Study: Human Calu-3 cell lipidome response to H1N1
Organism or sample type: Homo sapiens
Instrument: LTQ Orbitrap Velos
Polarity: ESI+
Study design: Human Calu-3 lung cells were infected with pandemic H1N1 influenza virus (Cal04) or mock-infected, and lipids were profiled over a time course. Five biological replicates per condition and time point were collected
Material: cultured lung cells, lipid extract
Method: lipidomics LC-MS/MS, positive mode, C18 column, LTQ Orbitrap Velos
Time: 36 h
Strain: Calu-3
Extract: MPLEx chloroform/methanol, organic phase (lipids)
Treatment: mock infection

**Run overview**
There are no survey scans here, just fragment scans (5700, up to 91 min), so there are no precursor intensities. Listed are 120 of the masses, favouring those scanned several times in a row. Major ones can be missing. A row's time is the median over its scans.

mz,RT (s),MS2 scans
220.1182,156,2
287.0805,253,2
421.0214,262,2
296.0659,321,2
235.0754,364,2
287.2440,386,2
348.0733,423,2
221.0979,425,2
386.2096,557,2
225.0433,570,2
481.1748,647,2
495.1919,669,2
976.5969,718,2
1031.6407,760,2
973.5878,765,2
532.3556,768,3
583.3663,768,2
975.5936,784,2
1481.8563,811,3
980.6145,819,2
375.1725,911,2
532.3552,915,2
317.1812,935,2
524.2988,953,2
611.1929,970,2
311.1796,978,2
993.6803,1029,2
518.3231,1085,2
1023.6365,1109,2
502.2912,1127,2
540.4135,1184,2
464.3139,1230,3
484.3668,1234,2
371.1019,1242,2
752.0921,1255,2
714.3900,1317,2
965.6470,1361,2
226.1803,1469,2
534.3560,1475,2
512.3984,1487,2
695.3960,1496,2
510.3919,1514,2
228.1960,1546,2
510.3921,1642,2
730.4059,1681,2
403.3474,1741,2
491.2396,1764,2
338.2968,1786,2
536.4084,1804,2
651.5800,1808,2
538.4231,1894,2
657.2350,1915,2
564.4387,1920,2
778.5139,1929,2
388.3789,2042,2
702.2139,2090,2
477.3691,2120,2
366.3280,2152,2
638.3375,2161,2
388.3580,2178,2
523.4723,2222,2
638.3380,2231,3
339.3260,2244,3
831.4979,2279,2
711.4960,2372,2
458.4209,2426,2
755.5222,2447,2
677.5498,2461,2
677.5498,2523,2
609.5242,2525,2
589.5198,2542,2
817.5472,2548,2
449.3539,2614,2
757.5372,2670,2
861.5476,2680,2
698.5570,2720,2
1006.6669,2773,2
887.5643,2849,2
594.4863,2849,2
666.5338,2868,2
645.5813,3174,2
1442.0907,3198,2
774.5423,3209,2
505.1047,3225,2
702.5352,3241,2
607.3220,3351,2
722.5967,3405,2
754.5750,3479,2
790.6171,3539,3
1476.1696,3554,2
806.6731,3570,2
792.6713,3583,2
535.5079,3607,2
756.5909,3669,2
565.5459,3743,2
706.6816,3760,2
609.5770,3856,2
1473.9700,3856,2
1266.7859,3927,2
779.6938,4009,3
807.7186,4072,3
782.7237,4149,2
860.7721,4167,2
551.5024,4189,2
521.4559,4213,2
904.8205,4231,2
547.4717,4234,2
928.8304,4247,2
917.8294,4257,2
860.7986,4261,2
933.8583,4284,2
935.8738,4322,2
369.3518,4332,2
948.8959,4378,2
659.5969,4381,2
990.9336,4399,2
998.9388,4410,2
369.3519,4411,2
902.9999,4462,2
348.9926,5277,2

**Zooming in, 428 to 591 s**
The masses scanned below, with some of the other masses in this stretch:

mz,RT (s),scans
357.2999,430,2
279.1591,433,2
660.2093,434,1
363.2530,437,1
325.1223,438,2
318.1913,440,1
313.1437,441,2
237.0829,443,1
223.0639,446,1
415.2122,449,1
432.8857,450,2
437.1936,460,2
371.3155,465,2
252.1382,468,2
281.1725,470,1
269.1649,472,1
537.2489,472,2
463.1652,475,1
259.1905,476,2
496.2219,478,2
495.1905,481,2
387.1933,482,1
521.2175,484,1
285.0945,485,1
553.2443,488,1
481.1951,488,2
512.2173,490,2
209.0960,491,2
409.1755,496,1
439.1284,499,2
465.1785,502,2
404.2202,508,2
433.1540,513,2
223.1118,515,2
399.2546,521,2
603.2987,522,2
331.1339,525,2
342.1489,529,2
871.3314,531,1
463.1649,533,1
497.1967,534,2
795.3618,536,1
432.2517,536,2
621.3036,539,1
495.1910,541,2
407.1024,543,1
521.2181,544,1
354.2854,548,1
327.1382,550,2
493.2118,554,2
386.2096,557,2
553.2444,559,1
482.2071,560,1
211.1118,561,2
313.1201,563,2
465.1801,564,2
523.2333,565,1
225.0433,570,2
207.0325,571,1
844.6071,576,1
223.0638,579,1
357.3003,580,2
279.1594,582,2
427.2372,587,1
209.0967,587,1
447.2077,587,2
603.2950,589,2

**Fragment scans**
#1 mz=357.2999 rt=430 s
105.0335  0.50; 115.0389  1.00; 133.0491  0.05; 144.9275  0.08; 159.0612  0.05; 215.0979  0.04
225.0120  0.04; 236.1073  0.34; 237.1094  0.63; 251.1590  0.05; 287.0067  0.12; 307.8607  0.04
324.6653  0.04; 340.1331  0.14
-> C21H41O4+; most likely C21H40O4 as [M+H]+. No structure assigned. Class: Fatty Acyls.
Assigned peaks: m/z 133.0491 C5H9O4+ | m/z 115.0389 C5H7O3+ | m/z 105.0335 C7H5O+

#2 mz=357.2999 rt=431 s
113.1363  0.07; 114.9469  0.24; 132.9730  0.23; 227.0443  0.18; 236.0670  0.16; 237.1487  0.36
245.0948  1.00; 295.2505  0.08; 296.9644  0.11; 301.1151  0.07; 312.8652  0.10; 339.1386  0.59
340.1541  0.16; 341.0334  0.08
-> Best ion formula, uncertain: C21H41O4+. Some main peaks are unassigned, so the spectrum may be mixed.

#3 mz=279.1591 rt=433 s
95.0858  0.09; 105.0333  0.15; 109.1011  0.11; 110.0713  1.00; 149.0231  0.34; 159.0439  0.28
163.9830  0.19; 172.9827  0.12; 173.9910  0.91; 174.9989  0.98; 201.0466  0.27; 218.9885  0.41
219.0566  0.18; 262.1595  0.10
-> Best ion formula, uncertain: C16H23O4+.

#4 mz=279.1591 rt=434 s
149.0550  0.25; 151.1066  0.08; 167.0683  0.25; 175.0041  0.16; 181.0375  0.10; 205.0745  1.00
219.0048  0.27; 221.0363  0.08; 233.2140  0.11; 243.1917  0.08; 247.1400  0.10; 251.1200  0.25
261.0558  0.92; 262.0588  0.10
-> Best ion formula, uncertain: C16H23O4+. A better scan would help confirm this. Some main peaks are unassigned, so the spectrum may be mixed.

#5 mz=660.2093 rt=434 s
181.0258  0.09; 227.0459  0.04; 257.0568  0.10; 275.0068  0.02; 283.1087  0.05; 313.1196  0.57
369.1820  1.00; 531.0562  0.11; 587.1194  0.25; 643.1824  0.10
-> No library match. Tentative formulas, best first: C32H36N3NaO9P+, score 0.39.

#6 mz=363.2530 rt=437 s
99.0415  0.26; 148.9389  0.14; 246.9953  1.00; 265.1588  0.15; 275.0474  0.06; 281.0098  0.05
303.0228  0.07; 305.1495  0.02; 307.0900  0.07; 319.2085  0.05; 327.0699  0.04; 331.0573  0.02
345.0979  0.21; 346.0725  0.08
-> Composition C22H35O4+; not identified further. A better scan would help confirm this. Some main peaks are unassigned, so the spectrum may be mixed.

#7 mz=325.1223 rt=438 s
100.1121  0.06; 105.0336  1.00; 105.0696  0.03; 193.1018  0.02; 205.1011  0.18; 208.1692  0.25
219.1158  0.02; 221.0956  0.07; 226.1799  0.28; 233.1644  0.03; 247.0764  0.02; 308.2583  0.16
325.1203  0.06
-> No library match. Tentative formulas, best first: C23H17O2+, score 0.42. By mass alone: 100.1121 C6H14N+.

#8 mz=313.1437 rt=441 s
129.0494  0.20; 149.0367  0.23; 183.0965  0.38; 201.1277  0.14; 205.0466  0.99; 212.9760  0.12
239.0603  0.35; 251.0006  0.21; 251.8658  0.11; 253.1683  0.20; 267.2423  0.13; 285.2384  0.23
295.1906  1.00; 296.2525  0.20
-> Composition C19H21O4+; not identified further. A better scan would help confirm this. Some main peaks are unassigned, so the spectrum may be mixed.

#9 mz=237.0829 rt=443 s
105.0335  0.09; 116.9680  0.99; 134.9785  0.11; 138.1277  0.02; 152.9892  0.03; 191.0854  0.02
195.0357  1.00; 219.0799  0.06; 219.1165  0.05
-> Reads as inorganic or metal-containing ion. A better scan would help confirm this.

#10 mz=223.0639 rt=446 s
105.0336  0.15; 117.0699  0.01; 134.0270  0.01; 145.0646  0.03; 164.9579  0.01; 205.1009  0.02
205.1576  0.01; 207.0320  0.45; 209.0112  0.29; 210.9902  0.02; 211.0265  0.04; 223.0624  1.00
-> Reads as siloxane background ion.

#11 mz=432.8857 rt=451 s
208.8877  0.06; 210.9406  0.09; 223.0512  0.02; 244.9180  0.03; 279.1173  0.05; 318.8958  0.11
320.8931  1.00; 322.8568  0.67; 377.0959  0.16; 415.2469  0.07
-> Reads as inorganic or metal-containing ion. A better scan would help confirm this.

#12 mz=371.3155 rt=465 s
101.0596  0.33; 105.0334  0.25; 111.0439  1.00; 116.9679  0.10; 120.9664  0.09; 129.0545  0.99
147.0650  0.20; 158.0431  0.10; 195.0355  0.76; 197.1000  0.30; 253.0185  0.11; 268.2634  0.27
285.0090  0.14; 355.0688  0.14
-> C22H43O4+; most likely C22H42O4 as [M+H]+. No structure assigned. Class: Fatty Acyls.
Assigned peaks: m/z 147.0650 C6H11O4+ | m/z 129.0545 C6H9O3+ | m/z 111.0439 C6H7O2+ | m/z 105.0334 C7H5O+ | m/z 101.0596 C5H9O2+

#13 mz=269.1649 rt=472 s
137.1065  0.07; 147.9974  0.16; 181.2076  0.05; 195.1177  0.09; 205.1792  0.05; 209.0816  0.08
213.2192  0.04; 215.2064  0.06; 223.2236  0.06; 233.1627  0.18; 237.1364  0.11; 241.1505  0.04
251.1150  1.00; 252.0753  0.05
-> Best ion formula, uncertain: C17H21N2O+.

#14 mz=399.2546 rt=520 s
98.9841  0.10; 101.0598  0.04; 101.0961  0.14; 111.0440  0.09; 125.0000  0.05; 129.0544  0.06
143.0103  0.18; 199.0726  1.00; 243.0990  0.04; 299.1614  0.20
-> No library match. No formula scored well. By mass alone: 111.0440 C6H7O2+, 101.0961 C6H13O+.

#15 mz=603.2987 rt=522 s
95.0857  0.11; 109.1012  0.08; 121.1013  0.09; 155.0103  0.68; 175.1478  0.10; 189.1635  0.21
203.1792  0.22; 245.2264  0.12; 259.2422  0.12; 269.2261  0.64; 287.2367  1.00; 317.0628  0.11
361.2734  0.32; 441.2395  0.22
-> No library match. Tentative formulas, best first: C27H48NaO13+, score 0.19. By mass alone: 121.1013 C9H13+, 109.1012 C8H13+, 95.0857 C7H11+.

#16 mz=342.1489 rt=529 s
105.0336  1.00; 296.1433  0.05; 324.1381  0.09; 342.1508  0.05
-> Composition C23H20NO2+; not identified further.
Assigned peaks: m/z 342.1508 precursor | m/z 324.1381 C23H18NO+ (H2O lost) | m/z 296.1433 C22H18N+ (CH2O2 lost) | m/z 105.0336 C7H5O+

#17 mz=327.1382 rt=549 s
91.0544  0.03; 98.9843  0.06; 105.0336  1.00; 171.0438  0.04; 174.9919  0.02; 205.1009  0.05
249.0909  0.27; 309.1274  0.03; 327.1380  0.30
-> C23H19O2+; most likely C23H18O2 as [M+H]+. No structure assigned.
Chance of each structure for C23H18O2 [M+H]+: 10% (2,5-diphenyl-2,3-dihydrofuran-4-yl)-phenylmethanone, O=C(C1=C(c2ccccc2)OC(c2ccccc2)C1)c1ccccc1 | 8% (2-benzoyl-3-phenylcyclopropyl)-phenylmethanone, O=C(c1ccccc1)C1C(C(=O)c2ccccc2)C1c1ccccc1 | 5% (1-benzoyl-2-phenylcyclopropyl)-phenylmethanone, O=C(c1ccccc1)C1(C(=O)c2ccccc2)CC1c1ccccc1 | 77% not listed
Assigned peaks: m/z 327.1380 precursor | m/z 249.0909 C17H13O2+ (C6H6 lost) | m/z 205.1009 C16H13+ | m/z 171.0438 C11H7O2+ | m/z 105.0336 C7H5O+

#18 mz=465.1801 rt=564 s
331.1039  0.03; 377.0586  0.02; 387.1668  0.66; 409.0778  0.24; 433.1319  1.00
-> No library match. Tentative formulas, best first: C21H29N4O6S+, score 0.12.

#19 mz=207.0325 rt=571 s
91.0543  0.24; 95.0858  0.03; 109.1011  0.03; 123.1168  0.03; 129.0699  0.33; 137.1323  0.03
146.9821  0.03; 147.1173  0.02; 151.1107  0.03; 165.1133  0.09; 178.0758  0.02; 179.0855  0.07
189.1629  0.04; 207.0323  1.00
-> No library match. No formula scored well. By mass alone: 91.0543 C7H7+. Commonly read as 91.0543 (benzyl or tropylium), though other structures fit.

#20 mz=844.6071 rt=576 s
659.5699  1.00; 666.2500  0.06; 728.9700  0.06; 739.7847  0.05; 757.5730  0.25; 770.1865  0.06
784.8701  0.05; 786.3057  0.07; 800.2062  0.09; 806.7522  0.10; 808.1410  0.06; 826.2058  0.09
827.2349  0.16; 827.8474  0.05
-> Tentatively the lipid PS 40:2 (C46H86NO10P, [M+H]+). A better scan would help confirm this.
Assigned peaks: m/z 757.5730 C43H82O8P+ (C3H5NO2 lost)

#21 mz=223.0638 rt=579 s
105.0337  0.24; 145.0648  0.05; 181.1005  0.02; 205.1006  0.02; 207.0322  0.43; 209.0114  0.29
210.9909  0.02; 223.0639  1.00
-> Reads as siloxane background ion.

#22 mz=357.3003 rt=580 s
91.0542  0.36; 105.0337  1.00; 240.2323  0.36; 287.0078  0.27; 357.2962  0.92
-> Best ion formula, uncertain: C21H41O4+. Class: Fatty Acyls. A better scan would help confirm this.
Assigned peaks: m/z 357.2962 precursor | m/z 105.0337 C7H5O+ | m/z 91.0542 C7H7+

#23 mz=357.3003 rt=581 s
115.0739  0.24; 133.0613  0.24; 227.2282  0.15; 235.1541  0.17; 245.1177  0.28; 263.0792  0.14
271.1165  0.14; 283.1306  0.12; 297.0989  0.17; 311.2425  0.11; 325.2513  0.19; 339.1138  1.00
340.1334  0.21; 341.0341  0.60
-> Best ion formula, uncertain: C21H41O4+. A better scan would help confirm this.

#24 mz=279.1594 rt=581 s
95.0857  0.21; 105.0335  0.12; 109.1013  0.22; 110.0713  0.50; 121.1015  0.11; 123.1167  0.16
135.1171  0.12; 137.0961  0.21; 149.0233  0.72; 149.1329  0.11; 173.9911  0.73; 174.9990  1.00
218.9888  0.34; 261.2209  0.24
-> Best ion formula, uncertain: C16H23O4+.

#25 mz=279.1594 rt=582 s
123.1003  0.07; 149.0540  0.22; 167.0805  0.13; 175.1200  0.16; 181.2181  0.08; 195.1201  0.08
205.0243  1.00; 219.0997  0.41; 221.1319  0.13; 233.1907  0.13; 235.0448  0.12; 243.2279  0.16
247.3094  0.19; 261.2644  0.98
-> Best ion formula, uncertain: C16H23O4+. A better scan would help confirm this. Some main peaks are unassigned, so the spectrum may be mixed.

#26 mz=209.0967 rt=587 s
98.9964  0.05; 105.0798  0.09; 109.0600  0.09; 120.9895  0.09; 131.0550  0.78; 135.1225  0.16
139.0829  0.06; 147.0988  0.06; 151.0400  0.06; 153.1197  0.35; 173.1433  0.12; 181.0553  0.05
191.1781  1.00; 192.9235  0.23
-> Best ion formula, uncertain: C15H13O+. A better scan would help confirm this. Some main peaks are unassigned, so the spectrum may be mixed.

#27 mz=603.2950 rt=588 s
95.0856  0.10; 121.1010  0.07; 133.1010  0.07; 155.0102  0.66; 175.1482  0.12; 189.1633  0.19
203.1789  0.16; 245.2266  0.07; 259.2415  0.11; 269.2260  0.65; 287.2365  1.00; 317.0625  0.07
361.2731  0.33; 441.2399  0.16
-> Best ion formula, uncertain: C29H48O11P+.
Assigned peaks: m/z 441.2399 C23H38O6P+ | m/z 361.2731 C23H37O3+ | m/z 317.0625 C9H18O10P+ | m/z 287.2365 C20H31O+ | m/z 269.2260 C20H29+ | m/z 259.2415 C19H31+ | m/z 245.2266 C18H29+ | m/z 203.1789 C15H23+ | m/z 189.1633 C14H21+ | m/z 175.1482 C13H19+ | m/z 155.0102 C3H8O5P+ | m/z 133.1010 C10H13+ | m/z 121.1010 C9H13+ | m/z 95.0856 C7H11+

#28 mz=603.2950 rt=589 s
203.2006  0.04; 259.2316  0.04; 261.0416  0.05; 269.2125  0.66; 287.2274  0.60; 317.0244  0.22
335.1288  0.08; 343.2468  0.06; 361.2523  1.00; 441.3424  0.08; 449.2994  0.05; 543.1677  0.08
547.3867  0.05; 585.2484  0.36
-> Best ion formula, uncertain: C29H48O11P+. A better scan would help confirm this.
Assigned peaks: m/z 361.2523 C26H33O+ | m/z 343.2468 C19H35O5+ | m/z 269.2125 C16H29O3+ | m/z 203.2006 C12H27O2+

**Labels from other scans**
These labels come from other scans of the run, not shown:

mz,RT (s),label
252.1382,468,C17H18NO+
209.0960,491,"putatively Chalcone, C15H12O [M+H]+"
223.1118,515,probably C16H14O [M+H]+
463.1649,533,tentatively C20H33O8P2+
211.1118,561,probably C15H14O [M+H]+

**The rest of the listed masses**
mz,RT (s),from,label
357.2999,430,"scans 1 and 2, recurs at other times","probably C21H40O4 [M+H]+ (perhaps background, or a peak's tail)"
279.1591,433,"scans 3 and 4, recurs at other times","tentatively C16H23O4+ (perhaps background, or a peak's tail)"
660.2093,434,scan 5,no label
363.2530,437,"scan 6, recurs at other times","probably C22H35O4+ (the spectrum may be mixed) (perhaps background, or a peak's tail)"
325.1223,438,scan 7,no label
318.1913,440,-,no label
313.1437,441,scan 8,probably C19H21O4+ (the spectrum may be mixed)
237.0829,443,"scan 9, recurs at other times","probably an inorganic or metal-containing ion (perhaps background, or a peak's tail)"
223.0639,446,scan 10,probably a siloxane background ion
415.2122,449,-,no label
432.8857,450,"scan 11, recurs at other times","probably an inorganic or metal-containing ion (perhaps background, or a peak's tail)"
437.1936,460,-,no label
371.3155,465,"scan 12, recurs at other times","probably C22H42O4 [M+H]+ (perhaps background, or a peak's tail)"
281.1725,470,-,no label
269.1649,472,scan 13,tentatively C17H21N2O+
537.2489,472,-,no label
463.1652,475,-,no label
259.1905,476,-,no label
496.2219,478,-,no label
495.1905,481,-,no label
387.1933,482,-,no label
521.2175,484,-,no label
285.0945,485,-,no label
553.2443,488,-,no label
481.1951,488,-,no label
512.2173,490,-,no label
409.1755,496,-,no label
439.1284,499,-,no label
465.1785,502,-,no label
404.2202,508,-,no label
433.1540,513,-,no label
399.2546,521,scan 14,no label
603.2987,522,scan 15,no label
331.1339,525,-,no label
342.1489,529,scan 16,C23H20NO2+
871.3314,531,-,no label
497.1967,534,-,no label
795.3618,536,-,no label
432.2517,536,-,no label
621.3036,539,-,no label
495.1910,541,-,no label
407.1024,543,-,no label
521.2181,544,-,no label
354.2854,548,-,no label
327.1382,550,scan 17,probably C23H18O2 [M+H]+
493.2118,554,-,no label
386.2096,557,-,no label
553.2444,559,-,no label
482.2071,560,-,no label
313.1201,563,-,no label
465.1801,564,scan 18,no label
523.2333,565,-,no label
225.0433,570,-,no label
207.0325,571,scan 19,no label
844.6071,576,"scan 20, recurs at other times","tentatively PS 40:2, C46H86NO10P [M+H]+ (perhaps background, or a peak's tail)"
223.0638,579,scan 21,probably a siloxane background ion
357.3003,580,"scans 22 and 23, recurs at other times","tentatively C21H41O4+ (perhaps background, or a peak's tail)"
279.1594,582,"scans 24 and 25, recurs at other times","tentatively C16H23O4+ (perhaps background, or a peak's tail)"
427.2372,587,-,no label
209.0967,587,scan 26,tentatively C15H13O+ (the spectrum may be mixed)
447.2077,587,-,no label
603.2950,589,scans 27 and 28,tentatively C29H48O11P+